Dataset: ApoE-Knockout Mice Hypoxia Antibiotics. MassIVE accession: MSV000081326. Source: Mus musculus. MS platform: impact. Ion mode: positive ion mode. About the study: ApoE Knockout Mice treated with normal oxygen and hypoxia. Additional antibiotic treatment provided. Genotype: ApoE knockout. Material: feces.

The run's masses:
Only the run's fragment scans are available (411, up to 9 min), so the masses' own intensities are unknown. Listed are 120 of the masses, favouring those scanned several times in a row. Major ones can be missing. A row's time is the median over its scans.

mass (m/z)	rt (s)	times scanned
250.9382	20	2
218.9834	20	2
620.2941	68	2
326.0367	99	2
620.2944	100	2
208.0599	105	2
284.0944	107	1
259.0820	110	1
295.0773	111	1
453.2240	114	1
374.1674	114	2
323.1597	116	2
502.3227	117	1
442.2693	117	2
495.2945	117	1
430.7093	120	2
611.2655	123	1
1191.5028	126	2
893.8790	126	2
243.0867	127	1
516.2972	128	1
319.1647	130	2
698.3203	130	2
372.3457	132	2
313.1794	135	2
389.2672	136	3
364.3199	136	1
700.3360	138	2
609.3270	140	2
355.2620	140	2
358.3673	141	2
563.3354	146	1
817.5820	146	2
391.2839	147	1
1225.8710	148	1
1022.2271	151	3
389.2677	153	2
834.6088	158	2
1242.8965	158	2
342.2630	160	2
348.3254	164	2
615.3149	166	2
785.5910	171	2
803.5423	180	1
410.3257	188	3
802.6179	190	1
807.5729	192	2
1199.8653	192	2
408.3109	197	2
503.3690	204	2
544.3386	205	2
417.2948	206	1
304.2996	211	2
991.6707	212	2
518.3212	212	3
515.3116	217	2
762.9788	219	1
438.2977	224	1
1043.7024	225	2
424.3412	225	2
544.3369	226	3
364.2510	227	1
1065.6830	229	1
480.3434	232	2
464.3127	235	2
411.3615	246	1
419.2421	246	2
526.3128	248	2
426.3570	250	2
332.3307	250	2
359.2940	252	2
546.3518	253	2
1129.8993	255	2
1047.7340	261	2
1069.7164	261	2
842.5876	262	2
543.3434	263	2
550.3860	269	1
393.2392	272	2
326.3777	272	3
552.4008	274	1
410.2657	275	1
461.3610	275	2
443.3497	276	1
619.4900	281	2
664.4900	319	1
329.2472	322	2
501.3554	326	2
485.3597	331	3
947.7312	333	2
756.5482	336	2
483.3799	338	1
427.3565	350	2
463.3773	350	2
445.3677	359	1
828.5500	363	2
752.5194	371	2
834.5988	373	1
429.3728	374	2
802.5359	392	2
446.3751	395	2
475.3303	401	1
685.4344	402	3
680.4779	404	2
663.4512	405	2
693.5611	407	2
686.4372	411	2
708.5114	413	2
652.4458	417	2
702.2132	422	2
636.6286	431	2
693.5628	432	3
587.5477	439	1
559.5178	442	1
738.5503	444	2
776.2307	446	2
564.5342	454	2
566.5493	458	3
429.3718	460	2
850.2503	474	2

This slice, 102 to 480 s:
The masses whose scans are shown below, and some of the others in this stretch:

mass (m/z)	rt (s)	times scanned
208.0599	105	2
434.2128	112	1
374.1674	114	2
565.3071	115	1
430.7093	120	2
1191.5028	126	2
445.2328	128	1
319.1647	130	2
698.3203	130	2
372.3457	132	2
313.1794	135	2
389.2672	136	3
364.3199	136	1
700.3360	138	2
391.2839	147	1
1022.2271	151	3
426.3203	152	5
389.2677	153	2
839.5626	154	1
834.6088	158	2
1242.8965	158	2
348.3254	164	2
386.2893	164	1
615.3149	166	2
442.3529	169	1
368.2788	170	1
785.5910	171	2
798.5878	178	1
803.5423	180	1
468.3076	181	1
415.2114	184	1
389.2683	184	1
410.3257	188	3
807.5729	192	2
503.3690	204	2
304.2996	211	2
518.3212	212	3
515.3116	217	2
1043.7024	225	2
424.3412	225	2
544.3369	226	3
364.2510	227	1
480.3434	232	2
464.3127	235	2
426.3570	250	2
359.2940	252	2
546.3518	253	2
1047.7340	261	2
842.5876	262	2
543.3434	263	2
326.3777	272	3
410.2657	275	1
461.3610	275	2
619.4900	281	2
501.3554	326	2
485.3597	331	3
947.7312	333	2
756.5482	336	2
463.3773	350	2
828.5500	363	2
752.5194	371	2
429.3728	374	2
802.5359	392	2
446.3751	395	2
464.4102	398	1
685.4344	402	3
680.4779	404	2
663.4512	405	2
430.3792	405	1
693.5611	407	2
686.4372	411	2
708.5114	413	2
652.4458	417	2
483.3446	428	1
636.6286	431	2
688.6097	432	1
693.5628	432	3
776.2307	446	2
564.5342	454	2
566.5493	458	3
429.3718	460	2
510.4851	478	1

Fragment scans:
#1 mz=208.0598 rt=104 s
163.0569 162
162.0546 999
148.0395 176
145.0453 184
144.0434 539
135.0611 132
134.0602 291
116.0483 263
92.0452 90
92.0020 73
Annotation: Composition C10H10NO4+; not identified further. This scan alone may not settle the call. (p = 0.97).
Assigned peaks:
- 162.0546 = C9H8NO2+ (CH2O2 lost)
- 148.0395 = C8H6NO2+ (C2H4O2 lost)
- 144.0434 = C9H6NO+ (CH2O2 + H2O lost)
- 134.0602 = C8H8NO+ (C2H2O3 lost)
- 116.0483 = C8H6N+ (C2H4O4 lost)

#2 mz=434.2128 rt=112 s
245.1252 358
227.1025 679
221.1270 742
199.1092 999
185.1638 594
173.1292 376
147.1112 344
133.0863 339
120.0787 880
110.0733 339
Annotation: Fragments with one fitting formula: 147.1112 C6H15N2O2+. No confident formula. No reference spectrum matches.

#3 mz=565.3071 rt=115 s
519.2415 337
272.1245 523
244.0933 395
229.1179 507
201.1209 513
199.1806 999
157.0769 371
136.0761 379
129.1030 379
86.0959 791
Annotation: Fragments with one fitting formula: 86.0959 C5H12N+. No confident formula. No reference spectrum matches.

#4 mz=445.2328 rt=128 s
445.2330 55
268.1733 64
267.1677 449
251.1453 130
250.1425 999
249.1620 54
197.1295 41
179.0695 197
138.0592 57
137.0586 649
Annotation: Tentatively JBIR-94, COc1cc(CCC(=O)NCCCCNC(=O)CCc2ccc(O)c(OC)c2)ccc1O (C24H32N2O6, [M+H]+). (p = 0.63).
Assigned peaks:
- 445.2330 = precursor
- 267.1677 = C14H23N2O3+ (C10H10O3 lost)
- 250.1425 = C14H20NO3+ (C10H13NO3 lost)
- 249.1620 = C19H21+ (C5H12N2O6 lost)
- 179.0695 = C10H11O3+
- 137.0586 = C8H9O2+
Chance of each structure for C24H32N2O6 [M+H]+:
- JBIR-94, COc1cc(CCC(=O)NCCCCNC(=O)CCc2ccc(O)c(OC)c2)ccc1O 0.63
- something else 0.37

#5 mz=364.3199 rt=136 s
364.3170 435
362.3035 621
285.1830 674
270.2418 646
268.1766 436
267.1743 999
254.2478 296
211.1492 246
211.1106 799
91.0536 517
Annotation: Ion formula probably C23H42NO2+. Much of the strong signal is not assigned to this ion.

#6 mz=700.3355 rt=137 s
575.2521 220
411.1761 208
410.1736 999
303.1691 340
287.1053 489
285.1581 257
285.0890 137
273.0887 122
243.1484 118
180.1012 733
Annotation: Ion C35H50N5O8S+, likely [M+H]+ of C35H49N5O8S; structure open. (p = 0.92). Class: Tetrapyrroles and derivatives.
Assigned peaks:
- 303.1691 = C17H23N2O3+
- 243.1484 = C15H19N2O+
- 180.1012 = C10H14NO2+
Chance of each structure for C35H49N5O8S [M+H]+:
- CCC1=C(C)C(Cc2[nH]c(Cc3[nH]c(CC4NC(=O)C(C)=C4CC)c(C)c3CCC(=O)O)c(CCC(=O)NCCS(=O)(=O)O)c2C)NC1=O (in silico) 0.06
- CCC1=C(C)C(Cc2[nH]c(Cc3[nH]c(CC4NC(=O)C(C)=C4CC)c(C)c3CCC(=O)NCCS(=O)(=O)O)c(CCC(=O)O)c2C)NC1=O (in silico) 0.05
- something else 0.89

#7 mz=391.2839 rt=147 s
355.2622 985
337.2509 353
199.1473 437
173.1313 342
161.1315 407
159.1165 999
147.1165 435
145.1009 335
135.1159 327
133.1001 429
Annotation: Composition C24H39O4+; not identified further. (p = 1.00). Class: Steroids and steroid derivatives.
Assigned peaks:
- 355.2622 = C24H35O2+ (2 H2O lost)
- 337.2509 = C24H33O+ (3 H2O lost)
- 199.1473 = C15H19+ (C9H20O4 lost)
- 173.1313 = C13H17+
- 161.1315 = C12H17+
- 159.1165 = C12H15+
- 147.1165 = C11H15+
- 145.1009 = C11H13+
- 135.1159 = C10H15+
- 133.1001 = C10H13+

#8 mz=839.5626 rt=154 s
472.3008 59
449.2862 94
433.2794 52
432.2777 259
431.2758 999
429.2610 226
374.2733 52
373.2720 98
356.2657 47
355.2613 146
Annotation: Composition C48H80NaO10+; not identified further. (p = 1.00). Class: Steroids and steroid derivatives.
Assigned peaks:
- 373.2720 = C24H37O3+
- 355.2613 = C24H35O2+

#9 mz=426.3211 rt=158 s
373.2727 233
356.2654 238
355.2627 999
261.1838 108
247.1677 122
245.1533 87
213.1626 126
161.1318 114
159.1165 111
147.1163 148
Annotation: [M+NH4]+ of C24H40O5. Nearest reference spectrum cholic acid, CC(CCC(=O)O)C1CCC2C3C(O)CC4CC(O)CCC4(C)C3CC(O)C12C; the fit is partial, so an isomer is as likely.
Assigned peaks:
- 373.2727 = C24H37O3+ (2 H2O + NH3 lost)
- 355.2627 = C24H35O2+
- 213.1626 = C16H21+
- 161.1318 = C12H17+
- 159.1165 = C12H15+
- 147.1163 = C11H15+

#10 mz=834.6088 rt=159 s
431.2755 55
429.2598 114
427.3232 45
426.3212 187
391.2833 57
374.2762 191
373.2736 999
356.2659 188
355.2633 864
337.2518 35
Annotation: Composition C48H84NO10+; not identified further. (p = 0.97). Class: Steroids and steroid derivatives.
Assigned peaks:
- 431.2755 = C26H39O5+
- 429.2598 = C26H37O5+
- 426.3212 = C24H44NO5+
- 391.2833 = C24H39O4+
- 373.2736 = C24H37O3+

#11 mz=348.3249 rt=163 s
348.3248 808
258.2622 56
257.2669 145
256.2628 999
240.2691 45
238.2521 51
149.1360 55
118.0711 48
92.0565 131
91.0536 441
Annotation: Composition C23H42NO+; not identified further. (p = 0.97). Class: Benzene and substituted derivatives.
Assigned peaks:
- 348.3248 = precursor
- 256.2628 = C16H34NO+ (C7H8 lost)
- 238.2521 = C16H32N+ (C7H10O lost)
- 91.0536 = C7H7+

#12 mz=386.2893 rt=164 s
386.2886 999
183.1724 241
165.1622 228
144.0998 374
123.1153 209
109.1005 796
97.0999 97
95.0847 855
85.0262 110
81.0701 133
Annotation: Composition C21H40NO5+; not identified further. (p = 1.00).
Assigned peaks:
- 386.2886 = precursor
- 183.1724 = C12H23O+
- 165.1622 = C12H21+
- 123.1153 = C9H15+
- 109.1005 = C8H13+
- 97.0999 = C7H13+
- 95.0847 = C7H11+
- 81.0701 = C6H9+

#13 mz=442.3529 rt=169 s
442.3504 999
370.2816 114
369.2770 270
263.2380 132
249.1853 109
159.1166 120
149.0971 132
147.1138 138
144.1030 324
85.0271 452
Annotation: Ion formula probably C25H48NO5+. This scan alone may not settle the call.

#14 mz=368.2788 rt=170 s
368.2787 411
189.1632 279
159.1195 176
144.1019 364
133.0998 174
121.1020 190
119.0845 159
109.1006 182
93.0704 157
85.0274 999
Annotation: Composition C21H38NO4+; not identified further. (p = 0.98).
Assigned peaks:
- 368.2787 = precursor
- 189.1632 = C14H21+ (C7H17NO4 lost)
- 144.1019 = C7H14NO2+
- 133.0998 = C10H13+
- 119.0845 = C9H11+
- 109.1006 = C8H13+
- 93.0704 = C7H9+
- 85.0274 = C4H5O2+

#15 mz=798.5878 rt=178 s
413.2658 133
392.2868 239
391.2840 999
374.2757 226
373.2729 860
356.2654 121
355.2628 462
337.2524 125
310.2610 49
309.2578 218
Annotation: Composition C48H80NO8+; not identified further. This ion alone may not settle the call. (p = 0.97).
Assigned peaks:
- 413.2658 = C26H37O4+
- 391.2840 = C24H39O4+
- 373.2729 = C24H37O3+
- 355.2628 = C24H35O2+
- 337.2524 = C24H33O+

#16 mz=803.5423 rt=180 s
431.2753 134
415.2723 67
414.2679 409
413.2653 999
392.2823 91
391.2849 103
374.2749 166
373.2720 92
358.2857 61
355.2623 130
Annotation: Composition C48H76NaO8+; not identified further. (p = 1.00). Class: Steroids and steroid derivatives.
Assigned peaks:
- 373.2720 = C24H37O3+
- 355.2623 = C24H35O2+

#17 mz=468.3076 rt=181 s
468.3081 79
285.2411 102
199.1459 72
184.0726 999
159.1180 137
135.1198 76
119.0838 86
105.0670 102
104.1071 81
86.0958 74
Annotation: [M+H]+ of LPC 14:0, C22H46NO7P (rule-based lipid annotation).
Assigned peaks:
- 468.3081 = precursor
- 285.2411 = C17H33O3+ (C5H14NO4P lost)
- 184.0726 = C5H15NO4P+
- 104.1071 = C5H14NO+
- 86.0958 = C5H12N+

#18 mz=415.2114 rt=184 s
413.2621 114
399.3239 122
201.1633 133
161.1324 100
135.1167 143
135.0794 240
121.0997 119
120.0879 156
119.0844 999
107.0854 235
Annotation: Composition C24H31O6+; not identified further. (p = 0.92).
Assigned peaks:
- 201.1633 = C15H21+
- 161.1324 = C12H17+
- 135.1167 = C10H15+
- 135.0794 = C9H11O+
- 121.0997 = C9H13+
- 119.0844 = C9H11+
- 107.0854 = C8H11+

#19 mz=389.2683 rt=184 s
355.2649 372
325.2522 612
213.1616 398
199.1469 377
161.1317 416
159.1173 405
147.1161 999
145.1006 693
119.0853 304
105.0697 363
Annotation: Composition C24H37O4+; not identified further. (p = 1.00). Class: Steroids and steroid derivatives.
Assigned peaks:
- 325.2522 = C23H33O+ (CH2O2 + H2O lost)
- 213.1616 = C16H21+ (C8H16O4 lost)
- 199.1469 = C15H19+ (C9H18O4 lost)
- 161.1317 = C12H17+
- 147.1161 = C11H15+
- 145.1006 = C11H13+
- 119.0853 = C9H11+
- 105.0697 = C8H9+

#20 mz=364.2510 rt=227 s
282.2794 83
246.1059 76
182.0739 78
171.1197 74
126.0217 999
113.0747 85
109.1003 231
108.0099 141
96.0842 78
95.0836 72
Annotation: Tentatively Tau-C16:0, CCCCCCCCCCCCCCCC(=O)NCCS(=O)(=O)O or a related isomer (C18H37NO4S, [M+H]+). (p = 0.50). Class: Fatty Acyls.
Assigned peaks:
- 171.1197 = C10H19S+ (C8H19NO4 lost)
- 126.0217 = C2H8NO3S+
- 109.1003 = C8H13+
- 108.0099 = C2H6NO2S+

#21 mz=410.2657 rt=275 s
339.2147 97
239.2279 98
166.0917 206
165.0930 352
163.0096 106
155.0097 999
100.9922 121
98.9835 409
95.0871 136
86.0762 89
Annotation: Ion formula probably C19H41NO6P+. (p = 0.89).
Assigned peaks:
- 155.0097 = C3H8O5P+
- 98.9835 = H4O4P+

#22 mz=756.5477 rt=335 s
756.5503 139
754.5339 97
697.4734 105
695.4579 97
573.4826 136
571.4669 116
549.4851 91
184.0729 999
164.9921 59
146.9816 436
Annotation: Ion C42H79NO8P+, likely [M+H]+ of C42H78NO8P; structure open. (p = 0.87). Class: Glycerophospholipids.
Assigned peaks:
- 756.5503 = precursor
- 697.4734 = C39H70O8P+ (C3H9N lost)
- 573.4826 = C37H65O4+ (C5H14NO4P lost)
- 571.4669 = C37H63O4+
- 549.4851 = C35H65O4+
- 184.0729 = C5H15NO4P+

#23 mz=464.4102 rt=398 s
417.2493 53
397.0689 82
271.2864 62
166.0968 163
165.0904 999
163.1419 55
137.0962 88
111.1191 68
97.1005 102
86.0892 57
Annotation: Fragments with one fitting formula: 137.0962 C9H13O+, 97.1005 C7H13+. Formula candidates: C29H54NO3+, score 0.48. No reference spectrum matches.

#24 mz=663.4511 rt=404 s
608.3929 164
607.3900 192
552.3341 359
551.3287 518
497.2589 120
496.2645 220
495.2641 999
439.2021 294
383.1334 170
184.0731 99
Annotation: [M+H]+ of C42H63O4P; probably Tris(2,4-di-tert-butylphenyl)phosphate, CC(C)(C)c1ccc(OP(=O)(Oc2ccc(C(C)(C)C)cc2C(C)(C)C)Oc2ccc(C(C)(C)C)cc2C(C)(C)C)c(C(C)(C)C)c1 or a near isomer. (p = 0.72). Class: Organic phosphoric acids and derivatives.
Assigned peaks:
- 608.3929 = C38H57O4P+•
- 607.3900 = C38H56O4P+ (C4H8 lost)
- 552.3341 = C34H49O4P+•
- 495.2641 = C30H40O4P+ (C12H24 lost)
- 439.2021 = C26H32O4P+
Chance of each structure for C42H63O4P [M+H]+:
- Tris(2,4-di-tert-butylphenyl)phosphate, CC(C)(C)c1ccc(OP(=O)(Oc2ccc(C(C)(C)C)cc2C(C)(C)C)Oc2ccc(C(C)(C)C)cc2C(C)(C)C)c(C(C)(C)C)c1 0.40
- something else 0.60

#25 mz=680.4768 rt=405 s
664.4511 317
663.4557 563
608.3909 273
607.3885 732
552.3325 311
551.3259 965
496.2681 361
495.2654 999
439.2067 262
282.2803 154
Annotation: Appears at about the same time as scan 24, and together they fit one molecule, C42H63O4P, as [M+H]+ there and [M+NH4]+ here. [M+NH4]+ of C42H63O4P, probably Tris(2,4-di-tert-butylphenyl)phosphate, CC(C)(C)c1ccc(OP(=O)(Oc2ccc(C(C)(C)C)cc2C(C)(C)C)Oc2ccc(C(C)(C)C)cc2C(C)(C)C)c(C(C)(C)C)c1. (p = 0.78).
Assigned peaks:
- 607.3885 = C38H56O4P+ (C4H11N lost)
- 552.3325 = C34H49O4P+•
- 551.3259 = C34H48O4P+ (C8H19N lost)
- 495.2654 = C30H40O4P+ (C12H27N lost)
Chance of each structure for C42H63O4P [M+NH4]+:
- Tris(2,4-di-tert-butylphenyl)phosphate, CC(C)(C)c1ccc(OP(=O)(Oc2ccc(C(C)(C)C)cc2C(C)(C)C)Oc2ccc(C(C)(C)C)cc2C(C)(C)C)c(C(C)(C)C)c1 0.78
- something else 0.22

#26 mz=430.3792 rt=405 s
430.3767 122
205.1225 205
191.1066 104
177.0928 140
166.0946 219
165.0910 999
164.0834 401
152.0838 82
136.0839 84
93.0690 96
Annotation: Fragments with one fitting formula: 165.0910 C10H13O2+, 93.0690 C7H9+. No confident formula. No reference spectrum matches.

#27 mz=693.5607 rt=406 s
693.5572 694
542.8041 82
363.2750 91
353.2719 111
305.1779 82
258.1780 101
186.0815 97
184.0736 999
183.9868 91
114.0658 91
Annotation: Ion formula probably C38H79NO7P+. What was isolated is the M+1 isotope of that ion.

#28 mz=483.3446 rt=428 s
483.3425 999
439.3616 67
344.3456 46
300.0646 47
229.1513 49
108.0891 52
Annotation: Ion formula probably C29H48NaO4+. This ion alone may not settle the call.

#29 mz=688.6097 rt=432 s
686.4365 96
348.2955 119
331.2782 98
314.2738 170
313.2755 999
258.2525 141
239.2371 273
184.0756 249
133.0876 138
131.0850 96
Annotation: Fragments with one fitting formula: 131.0850 C10H11+. No confident formula. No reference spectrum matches.

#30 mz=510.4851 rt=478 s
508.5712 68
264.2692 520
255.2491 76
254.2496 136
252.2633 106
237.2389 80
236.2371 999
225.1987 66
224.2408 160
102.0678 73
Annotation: Likely the lipid Cer 32:1;O2 (C32H63NO3, [M+H]+). This scan alone may not settle the call. (p = 0.85).
Assigned peaks:
- 236.2371 = C16H30N+

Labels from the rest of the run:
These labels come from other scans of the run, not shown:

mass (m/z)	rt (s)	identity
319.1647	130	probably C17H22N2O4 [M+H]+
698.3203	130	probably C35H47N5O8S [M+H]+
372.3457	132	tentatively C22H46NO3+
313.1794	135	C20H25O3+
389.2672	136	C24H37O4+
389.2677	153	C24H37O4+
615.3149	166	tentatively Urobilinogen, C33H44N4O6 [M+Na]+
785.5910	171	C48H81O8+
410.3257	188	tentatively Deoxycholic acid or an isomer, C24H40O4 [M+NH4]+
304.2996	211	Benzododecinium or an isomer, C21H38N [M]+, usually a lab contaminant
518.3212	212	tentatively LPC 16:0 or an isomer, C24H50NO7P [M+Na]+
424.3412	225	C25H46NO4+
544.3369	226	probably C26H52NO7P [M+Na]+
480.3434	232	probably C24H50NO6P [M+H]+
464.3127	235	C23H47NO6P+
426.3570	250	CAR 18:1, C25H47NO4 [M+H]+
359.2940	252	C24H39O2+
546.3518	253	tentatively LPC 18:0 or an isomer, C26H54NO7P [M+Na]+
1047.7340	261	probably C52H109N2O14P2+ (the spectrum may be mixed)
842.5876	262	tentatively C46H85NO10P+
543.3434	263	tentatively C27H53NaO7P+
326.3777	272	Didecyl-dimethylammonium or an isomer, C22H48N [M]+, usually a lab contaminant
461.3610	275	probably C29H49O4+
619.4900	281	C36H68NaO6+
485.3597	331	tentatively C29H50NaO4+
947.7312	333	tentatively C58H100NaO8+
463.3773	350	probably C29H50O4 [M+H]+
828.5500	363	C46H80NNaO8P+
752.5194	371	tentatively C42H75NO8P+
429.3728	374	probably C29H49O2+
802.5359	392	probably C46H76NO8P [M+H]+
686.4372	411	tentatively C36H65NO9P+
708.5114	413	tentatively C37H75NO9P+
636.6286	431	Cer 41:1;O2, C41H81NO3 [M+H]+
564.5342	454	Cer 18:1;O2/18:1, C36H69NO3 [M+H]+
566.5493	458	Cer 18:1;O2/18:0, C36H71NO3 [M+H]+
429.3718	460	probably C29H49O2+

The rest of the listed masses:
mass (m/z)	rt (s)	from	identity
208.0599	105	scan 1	probably C10H10NO4+
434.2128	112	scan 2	unknown
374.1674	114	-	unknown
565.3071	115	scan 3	unknown
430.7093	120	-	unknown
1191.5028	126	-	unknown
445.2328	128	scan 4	tentatively JBIR-94, C24H32N2O6 [M+H]+
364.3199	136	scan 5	tentatively C23H42NO2+ (the spectrum may be mixed)
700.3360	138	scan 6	probably C35H49N5O8S [M+H]+
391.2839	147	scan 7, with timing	probably [M+H-H2O]+ of the molecule that gives 426.3203 (tentatively cholic acid or an isomer)
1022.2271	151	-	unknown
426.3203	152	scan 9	tentatively cholic acid or an isomer, C24H40O5 [M+NH4]+
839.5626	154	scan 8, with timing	probably [2M+Na]+ of the molecule that gives 426.3203 (tentatively cholic acid or an isomer)
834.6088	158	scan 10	C48H84NO10+
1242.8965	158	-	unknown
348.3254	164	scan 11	C23H42NO+
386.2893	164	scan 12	C21H40NO5+
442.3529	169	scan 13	tentatively C25H48NO5+
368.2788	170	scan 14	C21H38NO4+
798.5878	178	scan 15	probably C48H80NO8+
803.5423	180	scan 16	C48H76NaO8+
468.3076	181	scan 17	LPC 14:0, C22H46NO7P [M+H]+
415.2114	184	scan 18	C24H31O6+
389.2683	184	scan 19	C24H37O4+
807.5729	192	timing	probably [2M+Na]+ of the molecule that gives 410.3257 (tentatively Deoxycholic acid or an isomer)
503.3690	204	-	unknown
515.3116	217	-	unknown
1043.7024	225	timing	probably [2M+H]+ of the molecule that gives 544.3369 (C26H52NO7P)
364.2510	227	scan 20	tentatively Tau-C16:0 or an isomer, C18H37NO4S [M+H]+
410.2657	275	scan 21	tentatively C19H41NO6P+
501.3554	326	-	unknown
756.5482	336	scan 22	probably C42H78NO8P [M+H]+
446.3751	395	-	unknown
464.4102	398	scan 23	unknown
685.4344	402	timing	probably [M+Na]+ of the molecule that gives 663.4512 (likely Tris(2,4-di-tert-butylphenyl)phosphate or an isomer), usually a lab contaminant
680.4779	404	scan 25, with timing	probably [M+NH4]+ of the molecule that gives 663.4512 (likely Tris(2,4-di-tert-butylphenyl)phosphate or an isomer), usually a lab contaminant
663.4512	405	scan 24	likely Tris(2,4-di-tert-butylphenyl)phosphate or an isomer, C42H63O4P [M+H]+, usually a lab contaminant
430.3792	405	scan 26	unknown
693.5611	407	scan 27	perhaps an isotope peak of C38H79NO7P+
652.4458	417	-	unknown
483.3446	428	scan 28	tentatively C29H48NaO4+
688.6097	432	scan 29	unknown
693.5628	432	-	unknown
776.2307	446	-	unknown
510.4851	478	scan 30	likely Cer 32:1;O2, C32H63NO3 [M+H]+

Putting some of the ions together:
- At 152 s, 3 masses probably come from one molecule, tentatively cholic acid or an isomer (C24H40O5): 426.3203 [M+NH4]+, 391.2839 [M+H-H2O]+ and 839.5626 [2M+Na]+.
- At 188 s, 2 masses probably come from one molecule, tentatively Deoxycholic acid or an isomer (C24H40O4): 410.3257 [M+NH4]+ and 807.5729 [2M+Na]+.
- At 226 s, 2 masses probably come from one molecule, C26H52NO7P: 544.3369 [M+Na]+ and 1043.7024 [2M+H]+.
- At 405 s, 3 masses probably come from one molecule, likely Tris(2,4-di-tert-butylphenyl)phosphate or an isomer (C42H63O4P), usually a lab contaminant: 663.4512 [M+H]+, 685.4344 [M+Na]+ and 680.4779 [M+NH4]+.